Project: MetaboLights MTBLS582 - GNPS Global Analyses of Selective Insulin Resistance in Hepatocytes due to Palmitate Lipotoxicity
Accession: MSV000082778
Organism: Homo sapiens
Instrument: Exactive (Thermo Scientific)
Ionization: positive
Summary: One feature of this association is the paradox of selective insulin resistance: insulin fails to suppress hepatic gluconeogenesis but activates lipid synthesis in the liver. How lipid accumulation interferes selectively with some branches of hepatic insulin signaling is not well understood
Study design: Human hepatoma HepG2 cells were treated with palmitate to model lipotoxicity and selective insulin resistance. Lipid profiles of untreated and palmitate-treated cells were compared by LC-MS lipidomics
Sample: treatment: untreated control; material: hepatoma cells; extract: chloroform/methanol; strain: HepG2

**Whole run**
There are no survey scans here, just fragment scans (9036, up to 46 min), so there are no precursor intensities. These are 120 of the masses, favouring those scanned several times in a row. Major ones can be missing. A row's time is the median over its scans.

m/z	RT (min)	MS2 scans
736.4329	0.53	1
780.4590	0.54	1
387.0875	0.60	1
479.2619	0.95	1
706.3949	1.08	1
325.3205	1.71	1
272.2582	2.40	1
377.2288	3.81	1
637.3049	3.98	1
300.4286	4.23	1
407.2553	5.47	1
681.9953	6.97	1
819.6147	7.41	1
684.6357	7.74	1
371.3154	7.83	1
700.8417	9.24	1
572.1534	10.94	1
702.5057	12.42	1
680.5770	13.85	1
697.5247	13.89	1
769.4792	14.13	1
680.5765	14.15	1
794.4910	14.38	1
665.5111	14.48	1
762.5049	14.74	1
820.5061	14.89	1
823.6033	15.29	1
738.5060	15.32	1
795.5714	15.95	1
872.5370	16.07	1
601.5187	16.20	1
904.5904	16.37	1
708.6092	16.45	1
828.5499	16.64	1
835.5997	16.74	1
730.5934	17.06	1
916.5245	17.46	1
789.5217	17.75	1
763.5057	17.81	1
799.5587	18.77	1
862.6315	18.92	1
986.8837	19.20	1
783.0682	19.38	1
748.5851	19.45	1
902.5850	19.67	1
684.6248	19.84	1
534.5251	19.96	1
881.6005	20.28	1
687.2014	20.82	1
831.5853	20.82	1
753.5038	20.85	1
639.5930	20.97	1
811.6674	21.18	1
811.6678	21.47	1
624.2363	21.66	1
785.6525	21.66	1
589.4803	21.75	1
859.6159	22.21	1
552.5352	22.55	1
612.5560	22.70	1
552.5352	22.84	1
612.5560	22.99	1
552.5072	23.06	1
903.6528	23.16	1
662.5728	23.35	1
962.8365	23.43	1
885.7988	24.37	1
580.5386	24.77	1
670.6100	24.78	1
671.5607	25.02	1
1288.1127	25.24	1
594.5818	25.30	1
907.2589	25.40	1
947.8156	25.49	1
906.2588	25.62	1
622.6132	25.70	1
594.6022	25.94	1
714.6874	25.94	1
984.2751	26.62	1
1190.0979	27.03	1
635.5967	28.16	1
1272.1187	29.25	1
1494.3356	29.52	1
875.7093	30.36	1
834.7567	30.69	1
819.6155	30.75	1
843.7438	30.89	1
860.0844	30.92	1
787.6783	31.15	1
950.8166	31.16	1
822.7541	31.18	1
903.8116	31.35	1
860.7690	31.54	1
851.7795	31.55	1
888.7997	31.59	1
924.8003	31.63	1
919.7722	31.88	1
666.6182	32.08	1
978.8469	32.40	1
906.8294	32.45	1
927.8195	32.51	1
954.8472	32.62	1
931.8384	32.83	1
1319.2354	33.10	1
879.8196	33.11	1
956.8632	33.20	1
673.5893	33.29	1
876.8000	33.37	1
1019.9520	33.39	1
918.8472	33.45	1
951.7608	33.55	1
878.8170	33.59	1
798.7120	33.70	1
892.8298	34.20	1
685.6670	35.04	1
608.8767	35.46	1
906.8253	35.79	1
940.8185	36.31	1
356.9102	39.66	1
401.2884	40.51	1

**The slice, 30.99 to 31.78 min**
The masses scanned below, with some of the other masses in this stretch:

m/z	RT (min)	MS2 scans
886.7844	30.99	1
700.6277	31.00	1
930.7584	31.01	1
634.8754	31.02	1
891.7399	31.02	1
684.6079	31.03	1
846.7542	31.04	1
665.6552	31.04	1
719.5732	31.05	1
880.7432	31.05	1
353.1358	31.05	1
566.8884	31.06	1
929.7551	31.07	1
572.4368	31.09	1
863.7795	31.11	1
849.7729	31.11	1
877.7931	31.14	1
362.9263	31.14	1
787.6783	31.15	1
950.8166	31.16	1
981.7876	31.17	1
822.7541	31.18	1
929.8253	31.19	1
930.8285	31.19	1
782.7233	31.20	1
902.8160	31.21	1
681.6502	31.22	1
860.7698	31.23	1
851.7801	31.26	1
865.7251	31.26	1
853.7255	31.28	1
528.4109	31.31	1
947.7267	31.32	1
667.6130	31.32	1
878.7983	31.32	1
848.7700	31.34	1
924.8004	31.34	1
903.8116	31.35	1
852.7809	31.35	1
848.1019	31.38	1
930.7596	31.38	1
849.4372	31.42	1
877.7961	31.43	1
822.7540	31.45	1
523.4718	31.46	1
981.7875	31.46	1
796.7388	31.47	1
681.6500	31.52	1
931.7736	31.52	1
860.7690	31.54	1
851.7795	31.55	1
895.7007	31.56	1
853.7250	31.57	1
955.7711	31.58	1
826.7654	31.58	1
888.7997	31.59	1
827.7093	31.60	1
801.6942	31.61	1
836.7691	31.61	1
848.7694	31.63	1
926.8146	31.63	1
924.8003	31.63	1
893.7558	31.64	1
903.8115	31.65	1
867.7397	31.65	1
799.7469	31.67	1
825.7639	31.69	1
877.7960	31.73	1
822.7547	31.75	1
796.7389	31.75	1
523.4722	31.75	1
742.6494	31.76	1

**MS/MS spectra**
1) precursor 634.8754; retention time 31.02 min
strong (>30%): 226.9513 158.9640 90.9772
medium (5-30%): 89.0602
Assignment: Reads as salt cluster ion. Estimated probability 0.80.

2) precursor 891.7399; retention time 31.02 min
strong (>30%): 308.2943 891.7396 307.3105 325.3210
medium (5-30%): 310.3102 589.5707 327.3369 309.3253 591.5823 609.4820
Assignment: Composition C56H100NaO6+; not identified further. Another ion of the same compound would help confirm this. Some main peaks are unassigned, so the spectrum may be mixed.

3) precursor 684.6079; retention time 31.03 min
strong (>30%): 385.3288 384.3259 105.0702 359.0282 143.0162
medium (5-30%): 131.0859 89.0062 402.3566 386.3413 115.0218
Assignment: Small ions: 131.0859 C10H11+, 105.0702 C8H9+.

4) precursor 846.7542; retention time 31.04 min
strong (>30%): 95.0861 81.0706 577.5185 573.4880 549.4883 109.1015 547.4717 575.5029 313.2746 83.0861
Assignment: [M+NH4]+ of TG 50:3, C53H96O6 (rule-based lipid annotation).
Peak formulas, by exact mass: 573.4880: C37H65O4+; 549.4883: C35H65O4+; 313.2746: C19H37O3+; 109.1015: C8H13+; 95.0861: C7H11+; 83.0861: C6H11+; 81.0706: C6H9+

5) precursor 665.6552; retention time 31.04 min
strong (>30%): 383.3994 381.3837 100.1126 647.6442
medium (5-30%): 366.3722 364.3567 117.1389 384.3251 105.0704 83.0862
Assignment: Ion C42H85N2O3+, likely [M+H]+ of C42H84N2O3; structure open.

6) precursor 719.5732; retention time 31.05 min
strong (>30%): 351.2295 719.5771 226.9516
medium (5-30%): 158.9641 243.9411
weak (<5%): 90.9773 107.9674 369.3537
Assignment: Tentative composition C49H76NaO2+. Another ion of the same compound would help confirm this.

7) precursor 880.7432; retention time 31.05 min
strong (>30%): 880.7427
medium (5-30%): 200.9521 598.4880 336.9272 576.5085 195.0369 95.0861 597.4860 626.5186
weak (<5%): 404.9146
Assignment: Tentative composition C55H100NaO6+. What was isolated is the M+1 isotope of that ion.

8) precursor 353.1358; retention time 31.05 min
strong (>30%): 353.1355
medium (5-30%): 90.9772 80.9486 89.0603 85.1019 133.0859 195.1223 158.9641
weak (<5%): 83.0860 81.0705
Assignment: Small ions: 133.0859 C6H13O3+, 89.0603 C4H9O2+, 85.1019 C6H13+, 83.0860 C6H11+, 81.0705 C6H9+. Possible markers: 133.0859 (polyethylene glycol unit), 89.0603 (polyethylene glycol unit).

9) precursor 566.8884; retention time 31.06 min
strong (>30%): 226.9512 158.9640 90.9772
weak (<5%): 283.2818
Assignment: Reads as salt cluster ion. Estimated probability 0.80.

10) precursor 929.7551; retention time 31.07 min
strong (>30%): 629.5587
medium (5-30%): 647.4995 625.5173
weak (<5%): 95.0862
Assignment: Composition C59H102NaO6+; not identified further. Another ion of the same compound would help confirm this.

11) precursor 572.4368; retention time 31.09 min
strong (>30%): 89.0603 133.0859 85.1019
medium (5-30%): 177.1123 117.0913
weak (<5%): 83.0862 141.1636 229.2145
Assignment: [M+NH4]+ of C28H58O10; a weak lead is CCCCCCCCCCOCCOCCOCCOCCOCCOCCOCCOCCOCCO or something close to it. Estimated probability 0.52. Class: Organooxygen compounds.
Peak formulas, by exact mass: 177.1123: C8H17O4+; 141.1636: C10H21+; 133.0859: C6H13O3+; 117.0913: C6H13O2+; 89.0603: C4H9O2+; 85.1019: C6H13+; 83.0862: C6H11+
Candidates for C28H58O10 [M+NH4]+, with the chance of each: CCCCCCCCCCOCCOCCOCCOCCOCCOCCOCCOCCOCCO: 0.32; CC(C)CCCCCCCOCCOCCOCCOCCOCCOCCOCCOCCOCCO: 0.04; not listed: 0.64

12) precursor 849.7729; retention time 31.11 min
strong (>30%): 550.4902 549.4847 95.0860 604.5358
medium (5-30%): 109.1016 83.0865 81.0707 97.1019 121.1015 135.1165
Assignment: Composition C53H102NO6+; not identified further. What was isolated is the M+1 isotope of that ion.

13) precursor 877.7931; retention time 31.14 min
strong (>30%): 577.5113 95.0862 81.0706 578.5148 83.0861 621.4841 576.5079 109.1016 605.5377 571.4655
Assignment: Small ions: 109.1016 C8H13+, 95.0862 C7H11+, 83.0861 C6H11+, 81.0706 C6H9+.

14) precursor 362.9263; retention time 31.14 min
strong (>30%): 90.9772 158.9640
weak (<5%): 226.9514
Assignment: Reads as salt cluster ion. Estimated probability 0.94.

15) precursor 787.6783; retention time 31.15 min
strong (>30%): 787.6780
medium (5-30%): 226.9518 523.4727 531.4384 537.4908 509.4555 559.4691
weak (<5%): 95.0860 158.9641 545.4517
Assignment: Composition C48H92NaO6+; not identified further.

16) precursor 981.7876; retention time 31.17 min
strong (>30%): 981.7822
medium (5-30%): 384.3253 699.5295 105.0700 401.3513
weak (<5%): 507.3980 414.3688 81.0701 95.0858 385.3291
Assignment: Small ions: 105.0700 C8H9+, 95.0858 C7H11+, 81.0701 C6H9+.

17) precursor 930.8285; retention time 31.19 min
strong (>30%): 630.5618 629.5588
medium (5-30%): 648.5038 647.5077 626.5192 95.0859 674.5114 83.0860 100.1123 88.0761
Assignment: Small ions: 100.1123 C6H14N+, 95.0859 C7H11+, 88.0761 C4H10NO+, 83.0860 C6H11+.

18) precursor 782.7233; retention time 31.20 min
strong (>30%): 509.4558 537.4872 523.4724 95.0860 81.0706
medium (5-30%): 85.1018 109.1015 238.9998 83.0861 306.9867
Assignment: Lipid: TG 45:0 (C48H92O6, [M+NH4]+).
Peak formulas, by exact mass: 523.4724: C33H63O4+; 109.1015: C8H13+; 95.0860: C7H11+; 85.1018: C6H13+; 83.0861: C6H11+; 81.0706: C6H9+

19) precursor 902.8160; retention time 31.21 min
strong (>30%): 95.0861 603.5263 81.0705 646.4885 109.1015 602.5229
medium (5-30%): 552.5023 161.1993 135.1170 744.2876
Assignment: Composition C57H108NO6+; not identified further. Estimated probability 0.98.
Peak formulas, by exact mass: 603.5263: C38H69NO4+•; 552.5023: C34H66NO4+; 135.1170: C10H15+; 109.1015: C8H13+; 95.0861: C7H11+; 81.0705: C6H9+

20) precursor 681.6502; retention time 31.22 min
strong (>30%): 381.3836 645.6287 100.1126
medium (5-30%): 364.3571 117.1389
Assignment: Composition C42H85N2O4+; not identified further.

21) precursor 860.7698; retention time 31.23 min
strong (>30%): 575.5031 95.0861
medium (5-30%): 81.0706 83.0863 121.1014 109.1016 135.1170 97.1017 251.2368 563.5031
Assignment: Lipid: TG 51:3 (C54H98O6, [M+NH4]+). Only the total of carbons and double bonds is known.
Peak formulas, by exact mass: 135.1170: C10H15+; 121.1014: C9H13+; 109.1016: C8H13+; 97.1017: C7H13+; 95.0861: C7H11+; 83.0863: C6H11+; 81.0706: C6H9+

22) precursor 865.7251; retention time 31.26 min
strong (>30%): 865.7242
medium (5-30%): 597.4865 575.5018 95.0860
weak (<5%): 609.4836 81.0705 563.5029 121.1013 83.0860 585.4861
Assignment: Appears at about the same time as scan 21, and the two masses fit one molecule, C54H98O6, as [M+NH4]+ there and [M+Na]+ here. That would make the ion C54H98NaO6+.
Peak formulas, by exact mass: 865.7242: C54H98NaO6+ (precursor); 597.4865: C37H66NaO4+; 585.4861: C36H66NaO4+; 575.5018: C35H68NaO4+; 563.5029: C34H68NaO4+; 121.1013: C9H13+; 95.0860: C7H11+; 83.0860: C6H11+; 81.0705: C6H9+

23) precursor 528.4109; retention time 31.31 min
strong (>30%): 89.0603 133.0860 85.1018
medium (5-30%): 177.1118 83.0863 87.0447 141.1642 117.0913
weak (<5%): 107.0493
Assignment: [M+NH4]+ of C26H54O9; a weak lead is CCCCCCCCCCOCCOCCOCCOCCOCCOCCOCCOCCO or something close to it. Estimated probability 0.52. Class: Organooxygen compounds.
Peak formulas, by exact mass: 141.1642: C10H21+; 133.0860: C6H13O3+; 117.0913: C6H13O2+; 107.0493: C7H7O+; 89.0603: C4H9O2+; 87.0447: C4H7O2+; 85.1018: C6H13+; 83.0863: C6H11+
Candidates for C26H54O9 [M+NH4]+, with the chance of each: CCCCCCCCCCOCCOCCOCCOCCOCCOCCOCCOCCO: 0.47; CC(C)CCCCCCCOCCOCCOCCOCCOCCOCCOCCOCCO: 0.08; CCCCCC(CCC)COCCOCCOCCOCCOCCOCCOCCOCCO: 0.04; not listed: 0.41

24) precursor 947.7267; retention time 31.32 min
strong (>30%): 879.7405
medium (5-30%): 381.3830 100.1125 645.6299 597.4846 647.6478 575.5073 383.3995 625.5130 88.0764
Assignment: Small ions: 100.1125 C6H14N+, 88.0764 C4H10NO+.

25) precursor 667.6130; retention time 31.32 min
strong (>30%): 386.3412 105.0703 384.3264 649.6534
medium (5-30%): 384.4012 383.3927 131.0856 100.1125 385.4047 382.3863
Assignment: Small ions: 131.0856 C10H11+, 105.0703 C8H9+, 100.1125 C6H14N+.

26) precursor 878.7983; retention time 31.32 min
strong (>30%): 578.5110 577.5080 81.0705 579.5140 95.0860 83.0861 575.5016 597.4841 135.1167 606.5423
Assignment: Small ions: 95.0860 C7H11+, 83.0861 C6H11+, 81.0705 C6H9+.

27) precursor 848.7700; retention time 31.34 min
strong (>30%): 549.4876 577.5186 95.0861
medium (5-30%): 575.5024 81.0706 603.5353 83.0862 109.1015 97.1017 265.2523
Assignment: Lipid: TG 50:2 (C53H98O6, [M+NH4]+). Sum composition; the individual chains are not resolved.
Peak formulas, by exact mass: 603.5353: C39H71O4+; 109.1015: C8H13+; 97.1017: C7H13+; 95.0861: C7H11+; 83.0862: C6H11+; 81.0706: C6H9+

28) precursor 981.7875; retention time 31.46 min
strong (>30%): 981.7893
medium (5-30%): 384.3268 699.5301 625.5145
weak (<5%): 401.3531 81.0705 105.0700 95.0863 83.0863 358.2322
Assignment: Composition C63H106NaO6+; not identified further. Another ion of the same compound would help confirm this.

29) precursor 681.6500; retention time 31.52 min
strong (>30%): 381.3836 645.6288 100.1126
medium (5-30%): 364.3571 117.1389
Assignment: Composition C42H85N2O4+; not identified further.

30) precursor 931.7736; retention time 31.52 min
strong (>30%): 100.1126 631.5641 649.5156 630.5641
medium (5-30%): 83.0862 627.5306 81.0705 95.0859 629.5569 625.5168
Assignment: Tentative composition C59H104NaO6+. Another ion of the same compound would help confirm this.

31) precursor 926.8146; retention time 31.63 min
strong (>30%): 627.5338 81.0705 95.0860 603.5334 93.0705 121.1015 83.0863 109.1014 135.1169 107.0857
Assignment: Level 3: TG 56:5 | C59H104O6 | [M+NH4]+. Sum composition; the individual chains are not resolved.
Peak formulas, by exact mass: 135.1169: C10H15+; 121.1015: C9H13+; 109.1014: C8H13+; 107.0857: C8H11+; 95.0860: C7H11+; 93.0705: C7H9+; 83.0863: C6H11+; 81.0705: C6H9+

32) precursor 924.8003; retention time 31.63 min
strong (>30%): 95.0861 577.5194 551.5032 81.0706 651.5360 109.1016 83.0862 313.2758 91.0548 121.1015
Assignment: [M+NH4]+ of TG 56:6, C59H102O6 (rule-based lipid annotation).
Peak formulas, by exact mass: 651.5360: C43H71O4+; 577.5194: C37H69O4+; 313.2758: C19H37O3+; 121.1015: C9H13+; 109.1016: C8H13+; 95.0861: C7H11+; 91.0548: C7H7+; 83.0862: C6H11+; 81.0706: C6H9+

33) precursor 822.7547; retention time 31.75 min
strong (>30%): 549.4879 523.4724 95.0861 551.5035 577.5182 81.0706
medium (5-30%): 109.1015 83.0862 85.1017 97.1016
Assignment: triacylglycerol; TG 48:1; C51H96O6; [M+NH4]+.
Peak formulas, by exact mass: 523.4724: C33H63O4+; 109.1015: C8H13+; 97.1016: C7H13+; 95.0861: C7H11+; 85.1017: C6H13+; 83.0862: C6H11+; 81.0706: C6H9+

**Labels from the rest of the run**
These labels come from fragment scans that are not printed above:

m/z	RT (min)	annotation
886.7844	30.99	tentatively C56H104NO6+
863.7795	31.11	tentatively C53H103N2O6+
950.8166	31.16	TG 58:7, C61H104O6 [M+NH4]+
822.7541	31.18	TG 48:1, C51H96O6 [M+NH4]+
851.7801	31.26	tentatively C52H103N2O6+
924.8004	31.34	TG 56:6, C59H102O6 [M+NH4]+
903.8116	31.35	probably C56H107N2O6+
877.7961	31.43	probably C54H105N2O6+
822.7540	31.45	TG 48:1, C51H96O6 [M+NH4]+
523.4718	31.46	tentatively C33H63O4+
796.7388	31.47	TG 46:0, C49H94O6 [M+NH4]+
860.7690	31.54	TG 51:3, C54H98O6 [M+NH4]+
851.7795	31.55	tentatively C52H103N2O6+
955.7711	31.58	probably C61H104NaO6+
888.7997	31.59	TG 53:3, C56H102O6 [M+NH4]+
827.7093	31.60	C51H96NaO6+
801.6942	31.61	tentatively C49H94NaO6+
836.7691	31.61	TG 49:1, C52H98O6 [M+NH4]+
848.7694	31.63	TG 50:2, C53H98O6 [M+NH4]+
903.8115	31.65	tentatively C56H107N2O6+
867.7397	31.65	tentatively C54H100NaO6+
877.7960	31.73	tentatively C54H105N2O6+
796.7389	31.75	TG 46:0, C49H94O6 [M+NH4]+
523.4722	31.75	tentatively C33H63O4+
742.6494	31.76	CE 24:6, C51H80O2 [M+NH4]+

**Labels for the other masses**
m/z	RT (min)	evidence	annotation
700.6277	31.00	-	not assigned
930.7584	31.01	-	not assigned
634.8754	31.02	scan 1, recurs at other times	probably a salt cluster ion (perhaps background, or a peak's tail)
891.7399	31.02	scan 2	probably C56H100NaO6+ (the spectrum may be mixed)
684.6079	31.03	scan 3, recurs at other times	not assigned (perhaps background, or a peak's tail)
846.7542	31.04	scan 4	TG 50:3, C53H96O6 [M+NH4]+
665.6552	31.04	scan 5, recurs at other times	probably C42H84N2O3 [M+H]+ (perhaps background, or a peak's tail)
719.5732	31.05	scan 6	tentatively C49H76NaO2+
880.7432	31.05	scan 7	perhaps an isotope peak of C55H100NaO6+
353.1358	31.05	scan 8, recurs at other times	not assigned (perhaps background, or a peak's tail)
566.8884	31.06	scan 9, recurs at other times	probably a salt cluster ion (perhaps background, or a peak's tail)
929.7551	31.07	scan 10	probably C59H102NaO6+
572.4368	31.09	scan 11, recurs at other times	tentatively CCCCCCCCCCOCCOCCOCCOCCOCCOCCOCCOCCOCCO or an isomer, C28H58O10 [M+NH4]+, usually a lab contaminant (perhaps background, or a peak's tail)
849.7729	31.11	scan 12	perhaps an isotope peak of C53H102NO6+
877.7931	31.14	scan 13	not assigned
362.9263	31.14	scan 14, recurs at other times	probably a salt cluster ion (perhaps background, or a peak's tail)
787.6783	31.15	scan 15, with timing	probably [M+Na]+ of the molecule that gives 782.7233 (TG 45:0)
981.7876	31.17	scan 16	not assigned
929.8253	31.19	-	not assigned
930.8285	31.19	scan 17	not assigned
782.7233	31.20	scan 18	TG 45:0, C48H92O6 [M+NH4]+
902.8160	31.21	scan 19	C57H108NO6+
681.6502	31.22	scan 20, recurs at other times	probably C42H85N2O4+ (perhaps background, or a peak's tail)
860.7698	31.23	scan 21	TG 51:3, C54H98O6 [M+NH4]+
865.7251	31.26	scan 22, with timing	probably [M+Na]+ of the molecule that gives 860.7698 (TG 51:3)
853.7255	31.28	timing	probably [M+Na]+ of the molecule that gives 848.7700 (TG 50:2)
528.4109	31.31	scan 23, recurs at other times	tentatively CCCCCCCCCCOCCOCCOCCOCCOCCOCCOCCOCCO or an isomer, C26H54O9 [M+NH4]+, usually a lab contaminant (perhaps background, or a peak's tail)
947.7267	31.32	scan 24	not assigned
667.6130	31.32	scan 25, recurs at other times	not assigned (perhaps background, or a peak's tail)
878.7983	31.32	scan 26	not assigned
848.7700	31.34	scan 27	TG 50:2, C53H98O6 [M+NH4]+
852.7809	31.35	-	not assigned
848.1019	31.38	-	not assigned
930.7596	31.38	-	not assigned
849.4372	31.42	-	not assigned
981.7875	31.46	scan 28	probably C63H106NaO6+
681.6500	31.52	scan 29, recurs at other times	probably C42H85N2O4+ (perhaps background, or a peak's tail)
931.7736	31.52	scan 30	tentatively C59H104NaO6+
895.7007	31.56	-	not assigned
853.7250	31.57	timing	probably [M+Na]+ of the molecule that gives 848.7694 (TG 50:2)
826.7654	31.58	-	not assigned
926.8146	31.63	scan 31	TG 56:5, C59H104O6 [M+NH4]+
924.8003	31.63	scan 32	TG 56:6, C59H102O6 [M+NH4]+
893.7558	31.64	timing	probably [M+Na]+ of the molecule that gives 888.7997 (TG 53:3)
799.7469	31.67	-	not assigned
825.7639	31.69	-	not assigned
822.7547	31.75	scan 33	TG 48:1, C51H96O6 [M+NH4]+

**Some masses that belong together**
- At 31.20 min, 2 masses probably come from one molecule, TG 45:0 (C48H92O6): 782.7233 [M+NH4]+ and 787.6783 [M+Na]+.
- At 31.23 min, 2 masses probably come from one molecule, TG 51:3 (C54H98O6): 860.7698 [M+NH4]+ and 865.7251 [M+Na]+.
- At 31.34 min, 2 masses probably come from one molecule, TG 50:2 (C53H98O6): 848.7700 [M+NH4]+ and 853.7255 [M+Na]+.
- At 31.59 min, 2 masses probably come from one molecule, TG 53:3 (C56H102O6): 888.7997 [M+NH4]+ and 893.7558 [M+Na]+.
- At 31.63 min, 2 masses probably come from one molecule, TG 50:2 (C53H98O6): 848.7694 [M+NH4]+ and 853.7250 [M+Na]+.